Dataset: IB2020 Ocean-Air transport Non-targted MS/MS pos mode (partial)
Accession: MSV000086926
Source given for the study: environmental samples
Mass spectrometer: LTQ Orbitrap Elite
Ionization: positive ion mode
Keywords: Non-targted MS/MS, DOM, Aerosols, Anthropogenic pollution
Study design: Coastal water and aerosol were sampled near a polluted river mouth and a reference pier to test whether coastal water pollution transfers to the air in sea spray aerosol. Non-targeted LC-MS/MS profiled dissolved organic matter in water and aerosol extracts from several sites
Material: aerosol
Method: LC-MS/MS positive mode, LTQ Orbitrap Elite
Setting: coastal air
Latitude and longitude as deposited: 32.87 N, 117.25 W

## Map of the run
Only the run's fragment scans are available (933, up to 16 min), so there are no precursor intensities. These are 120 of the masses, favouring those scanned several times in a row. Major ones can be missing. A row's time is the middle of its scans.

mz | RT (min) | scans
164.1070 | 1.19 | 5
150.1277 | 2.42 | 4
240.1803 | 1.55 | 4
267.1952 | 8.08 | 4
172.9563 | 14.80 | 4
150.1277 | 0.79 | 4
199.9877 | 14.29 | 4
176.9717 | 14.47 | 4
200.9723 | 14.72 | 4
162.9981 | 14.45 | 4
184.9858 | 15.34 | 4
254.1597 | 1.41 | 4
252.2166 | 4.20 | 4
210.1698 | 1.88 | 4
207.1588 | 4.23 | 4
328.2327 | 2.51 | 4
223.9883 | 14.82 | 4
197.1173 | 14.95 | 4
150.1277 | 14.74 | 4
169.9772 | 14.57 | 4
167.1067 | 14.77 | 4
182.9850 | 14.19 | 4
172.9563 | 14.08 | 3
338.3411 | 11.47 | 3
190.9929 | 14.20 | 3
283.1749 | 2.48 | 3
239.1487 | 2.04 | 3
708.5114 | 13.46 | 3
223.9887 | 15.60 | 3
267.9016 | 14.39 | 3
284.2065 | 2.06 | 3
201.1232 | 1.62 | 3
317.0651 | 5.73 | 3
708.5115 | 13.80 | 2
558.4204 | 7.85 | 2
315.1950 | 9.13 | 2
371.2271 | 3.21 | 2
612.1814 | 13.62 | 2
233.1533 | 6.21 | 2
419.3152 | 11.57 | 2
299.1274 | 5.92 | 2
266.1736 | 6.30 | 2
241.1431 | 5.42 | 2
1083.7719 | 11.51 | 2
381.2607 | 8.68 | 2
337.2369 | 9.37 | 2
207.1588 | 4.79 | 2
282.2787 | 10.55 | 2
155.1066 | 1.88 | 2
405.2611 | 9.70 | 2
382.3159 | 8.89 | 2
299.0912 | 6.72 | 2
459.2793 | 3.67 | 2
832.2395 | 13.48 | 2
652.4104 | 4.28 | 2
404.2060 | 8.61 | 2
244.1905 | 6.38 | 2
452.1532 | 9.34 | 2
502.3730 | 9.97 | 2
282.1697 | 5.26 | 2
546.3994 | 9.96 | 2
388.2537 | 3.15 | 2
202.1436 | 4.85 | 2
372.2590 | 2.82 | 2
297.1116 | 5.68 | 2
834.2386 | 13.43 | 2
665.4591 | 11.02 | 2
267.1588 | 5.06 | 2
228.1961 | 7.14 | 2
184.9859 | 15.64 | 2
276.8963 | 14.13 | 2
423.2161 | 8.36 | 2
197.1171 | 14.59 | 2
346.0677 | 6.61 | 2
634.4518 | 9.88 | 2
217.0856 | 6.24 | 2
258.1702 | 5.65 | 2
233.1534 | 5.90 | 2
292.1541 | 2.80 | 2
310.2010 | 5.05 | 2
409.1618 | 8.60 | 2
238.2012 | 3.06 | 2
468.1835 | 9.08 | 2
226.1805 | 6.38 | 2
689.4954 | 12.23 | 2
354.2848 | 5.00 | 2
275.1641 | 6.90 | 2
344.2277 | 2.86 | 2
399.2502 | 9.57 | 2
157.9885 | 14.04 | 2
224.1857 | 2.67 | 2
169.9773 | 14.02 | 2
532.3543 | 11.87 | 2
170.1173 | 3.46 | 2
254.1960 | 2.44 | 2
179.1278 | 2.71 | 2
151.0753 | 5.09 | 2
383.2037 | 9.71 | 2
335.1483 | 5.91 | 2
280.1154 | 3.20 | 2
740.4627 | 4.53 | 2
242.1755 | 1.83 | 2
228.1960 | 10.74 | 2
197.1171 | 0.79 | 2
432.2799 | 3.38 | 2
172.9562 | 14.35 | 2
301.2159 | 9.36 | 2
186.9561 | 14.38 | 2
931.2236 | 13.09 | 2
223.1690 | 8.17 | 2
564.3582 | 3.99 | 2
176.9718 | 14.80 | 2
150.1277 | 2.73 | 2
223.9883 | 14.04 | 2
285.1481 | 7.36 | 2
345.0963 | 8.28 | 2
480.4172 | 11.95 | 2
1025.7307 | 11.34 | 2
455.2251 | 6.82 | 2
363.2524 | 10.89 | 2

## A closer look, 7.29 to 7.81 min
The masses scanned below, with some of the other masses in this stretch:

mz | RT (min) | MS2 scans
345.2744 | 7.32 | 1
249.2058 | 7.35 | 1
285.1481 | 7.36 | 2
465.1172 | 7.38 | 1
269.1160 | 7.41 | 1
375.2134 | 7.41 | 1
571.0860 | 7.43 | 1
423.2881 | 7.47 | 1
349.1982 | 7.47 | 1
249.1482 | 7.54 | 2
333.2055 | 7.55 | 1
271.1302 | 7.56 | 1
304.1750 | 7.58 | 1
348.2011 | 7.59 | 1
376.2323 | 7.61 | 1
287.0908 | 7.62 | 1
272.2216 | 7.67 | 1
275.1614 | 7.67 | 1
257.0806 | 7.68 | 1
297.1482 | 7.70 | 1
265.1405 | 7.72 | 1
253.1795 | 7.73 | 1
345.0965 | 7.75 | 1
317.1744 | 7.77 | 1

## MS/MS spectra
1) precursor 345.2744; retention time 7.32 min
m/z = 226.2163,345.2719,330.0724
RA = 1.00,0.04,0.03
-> Ion C18H37N2O4+, likely [M+H]+ of C18H36N2O4; structure open. (p = 0.89). Class: Carboxylic acids and derivatives.
Chance of each structure for C18H36N2O4 [M+H]+:
CCCCCCCCCCCC(=O)NCCN(CCO)CC(=O)O (41%)
other (59%)
Annotated peaks:
226.2163: C14H28NO+
345.2719: C18H37N2O4+ precursor

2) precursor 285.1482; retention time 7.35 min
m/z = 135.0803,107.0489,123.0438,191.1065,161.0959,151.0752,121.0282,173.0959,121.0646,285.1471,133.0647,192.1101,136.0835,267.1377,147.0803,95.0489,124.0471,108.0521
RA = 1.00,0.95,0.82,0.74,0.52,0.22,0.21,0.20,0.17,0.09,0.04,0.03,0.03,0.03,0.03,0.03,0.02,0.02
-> Composition C18H21O3+; not identified further. (p = 1.00).
Annotated peaks:
107.0489: C7H7O+
121.0282: C7H5O2+
121.0646: C8H9O+
123.0438: C7H7O2+
135.0803: C9H11O+
151.0752: C9H11O2+
161.0959: C11H13O+
173.0959: C12H13O+
191.1065: C12H15O2+
285.1471: C18H21O3+ precursor

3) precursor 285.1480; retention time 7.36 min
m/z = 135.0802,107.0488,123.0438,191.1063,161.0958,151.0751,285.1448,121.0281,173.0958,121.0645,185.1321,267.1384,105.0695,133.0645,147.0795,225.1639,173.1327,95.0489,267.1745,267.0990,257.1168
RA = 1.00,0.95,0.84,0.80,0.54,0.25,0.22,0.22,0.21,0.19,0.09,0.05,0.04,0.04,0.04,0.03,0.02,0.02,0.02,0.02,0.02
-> Composition C18H21O3+; not identified further. (p = 1.00).
Annotated peaks:
105.0695: C8H9+
107.0488: C7H7O+
121.0281: C7H5O2+
121.0645: C8H9O+
123.0438: C7H7O2+
133.0645: C9H9O+
135.0802: C9H11O+
151.0751: C9H11O2+
161.0958: C11H13O+
173.0958: C12H13O+
185.1321: C14H17+
191.1063: C12H15O2+
267.1384: C18H19O2+
285.1448: C18H21O3+ precursor

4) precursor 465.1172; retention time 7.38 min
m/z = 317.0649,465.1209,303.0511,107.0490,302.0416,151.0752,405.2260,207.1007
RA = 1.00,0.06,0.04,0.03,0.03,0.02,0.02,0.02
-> Ion C25H21O9+, likely [M+H]+ of C25H20O9; structure open. (p = 0.78).
Annotated peaks:
317.0649: C16H13O7+
465.1209: C25H21O9+ precursor

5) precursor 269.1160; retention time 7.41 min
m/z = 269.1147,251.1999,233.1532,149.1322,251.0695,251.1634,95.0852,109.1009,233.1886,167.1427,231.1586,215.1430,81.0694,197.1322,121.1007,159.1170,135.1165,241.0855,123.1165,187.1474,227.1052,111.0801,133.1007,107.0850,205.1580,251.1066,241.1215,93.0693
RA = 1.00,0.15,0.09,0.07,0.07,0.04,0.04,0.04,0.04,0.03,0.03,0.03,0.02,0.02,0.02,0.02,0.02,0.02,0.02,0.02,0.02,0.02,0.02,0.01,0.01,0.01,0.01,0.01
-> Losses from the precursor: C2H4 to 241.0855, C2H2O to 227.1052. Low-mass fragments fit 159.1170 C12H15+, 149.1322 C11H17+, 135.1165 C10H15+, 133.1007 C10H13+, 123.1165 C9H15+, 121.1007 C9H13+, 111.0801 C7H11O+, 109.1009 C8H13+, 107.0850 C8H11+, 95.0852 C7H11+, 81.0694 C6H9+. No confident formula. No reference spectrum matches.

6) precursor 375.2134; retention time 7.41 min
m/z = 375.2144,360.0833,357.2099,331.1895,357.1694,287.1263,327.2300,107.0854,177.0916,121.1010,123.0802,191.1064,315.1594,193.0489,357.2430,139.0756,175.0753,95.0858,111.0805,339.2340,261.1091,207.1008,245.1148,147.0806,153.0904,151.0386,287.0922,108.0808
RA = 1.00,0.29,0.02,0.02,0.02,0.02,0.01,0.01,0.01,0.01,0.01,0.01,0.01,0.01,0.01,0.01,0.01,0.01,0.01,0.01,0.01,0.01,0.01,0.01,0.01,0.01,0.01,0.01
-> Tentative composition C20H32NaO5+.

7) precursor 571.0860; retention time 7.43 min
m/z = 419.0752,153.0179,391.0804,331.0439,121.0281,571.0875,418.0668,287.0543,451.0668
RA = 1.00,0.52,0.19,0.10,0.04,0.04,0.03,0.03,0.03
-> Ion C30H19O12+, likely [M+H]+ of C30H18O12; structure open. (p = 0.93).
Chance of each structure for C30H18O12 [M+H]+:
O=C1c2c(O)cc(O)cc2OC2(c3ccc(O)cc3)Oc3cc(O)c4c(=O)c(O)c(-c5ccc(O)cc5)oc4c3C12O (26%)
O=C1c2c(O)cc(O)cc2OC12c1c(cc(O)c3c(=O)c(O)c(-c4ccc(O)cc4)oc13)OC2(O)c1ccc(O)cc1 (8%)
O=C1c2c(O)cc(O)cc2OC12Oc1cc(O)c3c(=O)c(O)c(-c4ccc(O)cc4)oc3c1C2(O)c1ccc(O)cc1 (7%)
O=C1c2c(O)cc(O)cc2OC2(c3ccc(O)cc3)Oc3cc4oc(-c5ccc(O)cc5)c(O)c(=O)c4c(O)c3C12O (6%)
O=C1c2c(O)cc(O)cc2OC2(c3ccc(O)cc3)c3c(cc(O)c4c(=O)c(O)c(-c5ccc(O)cc5)oc34)OC12O (4%)
other (49%)
Annotated peaks:
121.0281: C7H5O2+
153.0179: C7H5O4+
331.0439: C16H11O8+
391.0804: C22H15O7+
419.0752: C23H15O8+
571.0875: C30H19O12+ precursor

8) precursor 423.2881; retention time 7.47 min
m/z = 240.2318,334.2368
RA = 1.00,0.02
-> Likely CCCCCCCCCCCC(=O)NCCC[N+](C)(C)CC(O)CS(=O)(=O)[O-] or a close isomer (C20H42N2O5S, [M+H]+). (p = 0.76). Class: Fatty Acyls.
Annotated peaks:
240.2318: C15H30NO+

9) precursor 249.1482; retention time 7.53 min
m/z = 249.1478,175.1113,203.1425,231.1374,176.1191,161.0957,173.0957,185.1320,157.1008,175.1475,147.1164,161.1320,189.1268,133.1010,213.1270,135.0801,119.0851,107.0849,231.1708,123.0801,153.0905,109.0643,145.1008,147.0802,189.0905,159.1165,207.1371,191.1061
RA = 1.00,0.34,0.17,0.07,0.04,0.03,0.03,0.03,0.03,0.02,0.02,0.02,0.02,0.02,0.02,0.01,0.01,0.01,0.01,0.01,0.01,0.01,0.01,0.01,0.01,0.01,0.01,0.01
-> Ion C15H21O3+, likely [M+H]+ of C15H20O3; structure open. (p = 0.94). Class: Prenol lipids.
Chance of each structure for C15H20O3 [M+H]+:
Terrecyclic Acid, C=C1C(=O)CC2C3CCC(C(=O)O)C12CC3(C)C (5%)
CC1=C2CC3OC3(C)C2CC2C(C1)OC(=O)C2C (5%)
other (90%)
Annotated peaks:
133.1010: C10H13+
135.0801: C9H11O+
147.1164: C11H15+
157.1008: C12H13+
161.0957: C11H13O+
161.1320: C12H17+
173.0957: C12H13O+
175.1113: C12H15O+
175.1475: C13H19+
176.1191: C12H16O+•
185.1320: C14H17+
189.1268: C13H17O+
203.1425: C14H19O+
213.1270: C15H17O+
231.1374: C15H19O2+
249.1478: C15H21O3+ precursor

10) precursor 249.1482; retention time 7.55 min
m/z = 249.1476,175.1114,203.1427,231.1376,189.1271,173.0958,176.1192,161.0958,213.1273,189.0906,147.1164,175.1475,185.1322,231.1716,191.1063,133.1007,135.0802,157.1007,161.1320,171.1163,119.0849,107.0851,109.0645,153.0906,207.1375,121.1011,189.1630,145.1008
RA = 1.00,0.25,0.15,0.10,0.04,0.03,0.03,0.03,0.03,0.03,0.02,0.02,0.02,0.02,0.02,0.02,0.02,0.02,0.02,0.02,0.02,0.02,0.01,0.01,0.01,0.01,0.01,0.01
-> Ion C15H21O3+, likely [M+H]+ of C15H20O3; structure open. (p = 0.94). Class: Prenol lipids.
Chance of each structure for C15H20O3 [M+H]+:
Terrecyclic Acid, C=C1C(=O)CC2C3CCC(C(=O)O)C12CC3(C)C (5%)
CC1=C2CC3OC3(C)C2CC2C(C1)OC(=O)C2C (5%)
other (90%)
Annotated peaks:
107.0851: C8H11+
109.0645: C7H9O+
119.0849: C9H11+
121.1011: C9H13+
133.1007: C10H13+
135.0802: C9H11O+
145.1008: C11H13+
147.1164: C11H15+
153.0906: C9H13O2+
157.1007: C12H13+
161.0958: C11H13O+
161.1320: C12H17+
171.1163: C13H15+
173.0958: C12H13O+
175.1114: C12H15O+
175.1475: C13H19+
176.1192: C12H16O+•
185.1322: C14H17+
189.0906: C12H13O2+
189.1271: C13H17O+
191.1063: C12H15O2+
203.1427: C14H19O+
207.1375: C13H19O2+
213.1273: C15H17O+
231.1376: C15H19O2+
249.1476: C15H21O3+ precursor

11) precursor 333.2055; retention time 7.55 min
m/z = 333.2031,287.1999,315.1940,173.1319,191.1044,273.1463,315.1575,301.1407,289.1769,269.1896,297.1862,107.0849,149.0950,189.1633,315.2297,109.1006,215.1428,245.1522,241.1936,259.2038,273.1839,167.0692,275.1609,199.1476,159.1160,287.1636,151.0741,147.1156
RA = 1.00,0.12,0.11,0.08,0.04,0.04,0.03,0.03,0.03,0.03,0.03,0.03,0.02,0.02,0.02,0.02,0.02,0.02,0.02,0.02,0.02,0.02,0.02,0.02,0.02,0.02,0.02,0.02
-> Losses from the precursor: H2O to 315.1940, CH2O2 to 287.1999, C2H4O2 to 273.1839, CH2O2 + H2O to 269.1896. Low-mass fragments fit 173.1319 C13H17+, 109.1006 C8H13+. No confident formula. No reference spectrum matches.

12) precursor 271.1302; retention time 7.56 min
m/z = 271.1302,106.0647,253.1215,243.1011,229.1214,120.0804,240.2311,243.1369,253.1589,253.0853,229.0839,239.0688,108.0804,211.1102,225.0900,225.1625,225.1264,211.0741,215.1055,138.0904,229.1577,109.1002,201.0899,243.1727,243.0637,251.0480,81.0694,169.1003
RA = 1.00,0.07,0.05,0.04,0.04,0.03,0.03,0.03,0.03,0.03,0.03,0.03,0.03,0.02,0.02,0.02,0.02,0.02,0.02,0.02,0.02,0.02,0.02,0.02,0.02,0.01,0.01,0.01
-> Appears at about the same time as scan 9, and the two masses fit one molecule, C15H20O3, as [M+H]+ there and [M+Na]+ here. From this scan alone: Losses from the precursor: C3H6 to 229.0839, C2H4O2 to 211.1102. Low-mass fragments fit 120.0804 C8H10N+, 108.0804 C7H10N+, 106.0647 C7H8N+, 81.0694 C6H9+. Often a marker: 120.0804 (phenylalanine immonium); isomers are possible. No confident formula. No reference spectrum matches.

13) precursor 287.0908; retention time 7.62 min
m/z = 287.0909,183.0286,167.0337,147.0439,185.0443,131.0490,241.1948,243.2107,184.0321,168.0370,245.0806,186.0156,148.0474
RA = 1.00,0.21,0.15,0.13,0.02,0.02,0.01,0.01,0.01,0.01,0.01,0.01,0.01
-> [M+H]+ of C16H14O5; best candidate, uncertain: Sakuranetin, COc1cc(O)c2c(c1)OC(c1ccc(O)cc1)CC2=O. (p = 0.67). Class: Flavonoids.
Chance of each structure for C16H14O5 [M+H]+:
Sakuranetin, COc1cc(O)c2c(c1)OC(c1ccc(O)cc1)CC2=O (67%)
other (33%)
Annotated peaks:
131.0490: C9H7O+
147.0439: C9H7O2+
167.0337: C8H7O4+
183.0286: C8H7O5+
185.0443: C8H9O5+
287.0909: C16H15O5+ precursor

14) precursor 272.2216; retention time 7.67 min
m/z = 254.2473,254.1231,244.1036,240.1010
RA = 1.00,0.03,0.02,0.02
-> Tentative composition C15H30NO3+.

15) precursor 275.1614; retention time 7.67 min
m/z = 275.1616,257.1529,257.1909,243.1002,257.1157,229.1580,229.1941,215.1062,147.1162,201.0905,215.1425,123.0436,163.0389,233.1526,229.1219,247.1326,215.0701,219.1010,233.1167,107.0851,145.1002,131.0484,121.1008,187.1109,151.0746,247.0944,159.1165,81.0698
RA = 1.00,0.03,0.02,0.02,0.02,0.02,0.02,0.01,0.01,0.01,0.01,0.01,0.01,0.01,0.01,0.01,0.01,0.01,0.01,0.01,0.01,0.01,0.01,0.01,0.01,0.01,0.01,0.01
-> Composition C15H24NaO3+; not identified further. This ion alone may not settle the call.

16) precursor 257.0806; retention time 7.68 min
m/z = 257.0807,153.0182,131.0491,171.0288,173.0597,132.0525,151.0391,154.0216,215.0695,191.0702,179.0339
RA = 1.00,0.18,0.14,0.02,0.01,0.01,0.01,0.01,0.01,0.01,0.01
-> [M+H]+ of Pinocembrin (C15H12O4); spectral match. O=C1CC(c2ccccc2)Oc2cc(O)cc(O)c21. Compound class: Flavonoids.
Annotated peaks:
131.0491: C9H7O+
151.0391: C8H7O3+
153.0182: C7H5O4+
173.0597: C11H9O2+
179.0339: C9H7O4+ (*C1CC(=O)c2c(O)cc(O)cc2O1)
191.0702: C11H11O3+
215.0695: C13H11O3+
257.0807: C15H13O4+ precursor

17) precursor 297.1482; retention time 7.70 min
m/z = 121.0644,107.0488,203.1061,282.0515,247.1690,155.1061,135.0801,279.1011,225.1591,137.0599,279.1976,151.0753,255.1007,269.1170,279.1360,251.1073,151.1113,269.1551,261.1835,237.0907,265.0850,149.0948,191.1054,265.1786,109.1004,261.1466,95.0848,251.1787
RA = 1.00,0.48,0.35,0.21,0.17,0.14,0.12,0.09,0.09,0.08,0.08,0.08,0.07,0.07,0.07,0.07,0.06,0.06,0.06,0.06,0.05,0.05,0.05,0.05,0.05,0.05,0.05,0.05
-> Composition C19H21O3+; not identified further. (p = 1.00).
Annotated peaks:
95.0848: C7H11+
107.0488: C7H7O+
109.1004: C8H13+
121.0644: C8H9O+
135.0801: C9H11O+
137.0599: C8H9O2+
151.0753: C9H11O2+
151.1113: C10H15O+
155.1061: C9H15O2+
191.1054: C12H15O2+
203.1061: C13H15O2+
237.0907: C16H13O2+
255.1007: C16H15O3+
269.1170: C17H17O3+

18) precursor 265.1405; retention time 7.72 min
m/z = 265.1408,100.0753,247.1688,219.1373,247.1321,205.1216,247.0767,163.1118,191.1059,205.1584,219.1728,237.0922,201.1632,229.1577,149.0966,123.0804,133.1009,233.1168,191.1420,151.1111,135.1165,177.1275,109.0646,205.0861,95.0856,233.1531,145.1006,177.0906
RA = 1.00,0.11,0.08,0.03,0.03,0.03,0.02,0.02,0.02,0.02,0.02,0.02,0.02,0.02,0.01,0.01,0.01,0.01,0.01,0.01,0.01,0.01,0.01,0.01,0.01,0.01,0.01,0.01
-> Tentative composition C13H22NaO4+. A better scan would help confirm this.

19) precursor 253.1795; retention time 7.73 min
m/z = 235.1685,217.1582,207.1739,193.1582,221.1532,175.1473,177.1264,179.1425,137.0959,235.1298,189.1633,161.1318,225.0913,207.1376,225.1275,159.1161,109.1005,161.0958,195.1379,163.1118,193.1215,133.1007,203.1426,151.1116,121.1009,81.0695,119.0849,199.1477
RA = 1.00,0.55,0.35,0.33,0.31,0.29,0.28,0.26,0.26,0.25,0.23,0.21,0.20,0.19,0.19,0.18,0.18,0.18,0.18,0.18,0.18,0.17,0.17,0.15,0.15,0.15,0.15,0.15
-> Ion C15H25O3+, likely [M+H]+ of C15H24O3; structure open. (p = 0.91).
Annotated peaks:
81.0695: C6H9+
109.1005: C8H13+
119.0849: C9H11+
121.1009: C9H13+
133.1007: C10H13+
137.0959: C9H13O+
151.1116: C10H15O+
159.1161: C12H15+
161.1318: C12H17+
163.1118: C11H15O+
175.1473: C13H19+
177.1264: C12H17O+
179.1425: C12H19O+
189.1633: C14H21+
193.1215: C12H17O2+
193.1582: C13H21O+
195.1379: C12H19O2+
199.1477: C15H19+
203.1426: C14H19O+
207.1376: C13H19O2+
207.1739: C14H23O+
217.1582: C15H21O+
221.1532: C14H21O2+
235.1685: C15H23O2+

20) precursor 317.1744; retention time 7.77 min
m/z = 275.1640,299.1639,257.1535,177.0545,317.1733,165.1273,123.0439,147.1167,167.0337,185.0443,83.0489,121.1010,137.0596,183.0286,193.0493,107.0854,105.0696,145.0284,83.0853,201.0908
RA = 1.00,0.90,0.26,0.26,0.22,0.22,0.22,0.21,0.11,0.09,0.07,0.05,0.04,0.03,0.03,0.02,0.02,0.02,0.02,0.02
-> Ion C19H25O4+, likely [M+H]+ of C19H24O4; structure open. (p = 0.86).
Annotated peaks:
83.0489: C5H7O+
121.1010: C9H13+
123.0439: C7H7O2+
147.1167: C11H15+
165.1273: C11H17O+
167.0337: C8H7O4+
177.0545: C10H9O3+
257.1535: C17H21O2+
275.1640: C17H23O3+
299.1639: C19H23O3+
317.1733: C19H25O4+ precursor

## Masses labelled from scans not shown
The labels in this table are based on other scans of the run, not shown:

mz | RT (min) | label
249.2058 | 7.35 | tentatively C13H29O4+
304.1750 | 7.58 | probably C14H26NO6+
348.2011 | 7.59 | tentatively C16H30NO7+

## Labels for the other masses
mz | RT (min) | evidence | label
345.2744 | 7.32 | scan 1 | probably C18H36N2O4 [M+H]+
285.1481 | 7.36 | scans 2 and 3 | C18H21O3+
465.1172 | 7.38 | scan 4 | probably C25H20O9 [M+H]+
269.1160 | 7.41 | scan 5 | unknown
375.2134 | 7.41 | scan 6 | tentatively C20H32NaO5+
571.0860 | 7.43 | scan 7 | probably C30H18O12 [M+H]+
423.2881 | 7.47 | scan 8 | likely CCCCCCCCCCCC(=O)NCCC[N+](C)(C)CC(O)CS(=O)(=O)[O-] or an isomer, C20H42N2O5S [M+H]+, usually a lab contaminant
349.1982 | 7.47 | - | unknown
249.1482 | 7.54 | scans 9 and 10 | probably C15H20O3 [M+H]+
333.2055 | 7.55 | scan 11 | unknown
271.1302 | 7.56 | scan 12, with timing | probably [M+Na]+ of the molecule that gives 249.1482 (C15H20O3)
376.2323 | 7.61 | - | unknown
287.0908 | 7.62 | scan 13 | tentatively Sakuranetin, C16H14O5 [M+H]+
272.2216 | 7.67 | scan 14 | tentatively C15H30NO3+
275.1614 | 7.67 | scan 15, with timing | probably [M+Na]+ of the molecule that gives 253.1795 (C15H24O3)
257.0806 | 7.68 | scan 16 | putatively Pinocembrin, C15H12O4 [M+H]+
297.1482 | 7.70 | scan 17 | C19H21O3+
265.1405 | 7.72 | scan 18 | tentatively C13H22NaO4+
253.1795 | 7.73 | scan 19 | probably C15H24O3 [M+H]+
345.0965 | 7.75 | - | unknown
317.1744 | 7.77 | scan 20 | probably C19H24O4 [M+H]+

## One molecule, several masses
- At 7.54 min, 2 masses probably come from one molecule, C15H20O3: 249.1482 [M+H]+ and 271.1302 [M+Na]+.
- At 7.73 min, 2 masses probably come from one molecule, C15H24O3: 253.1795 [M+H]+ and 275.1614 [M+Na]+.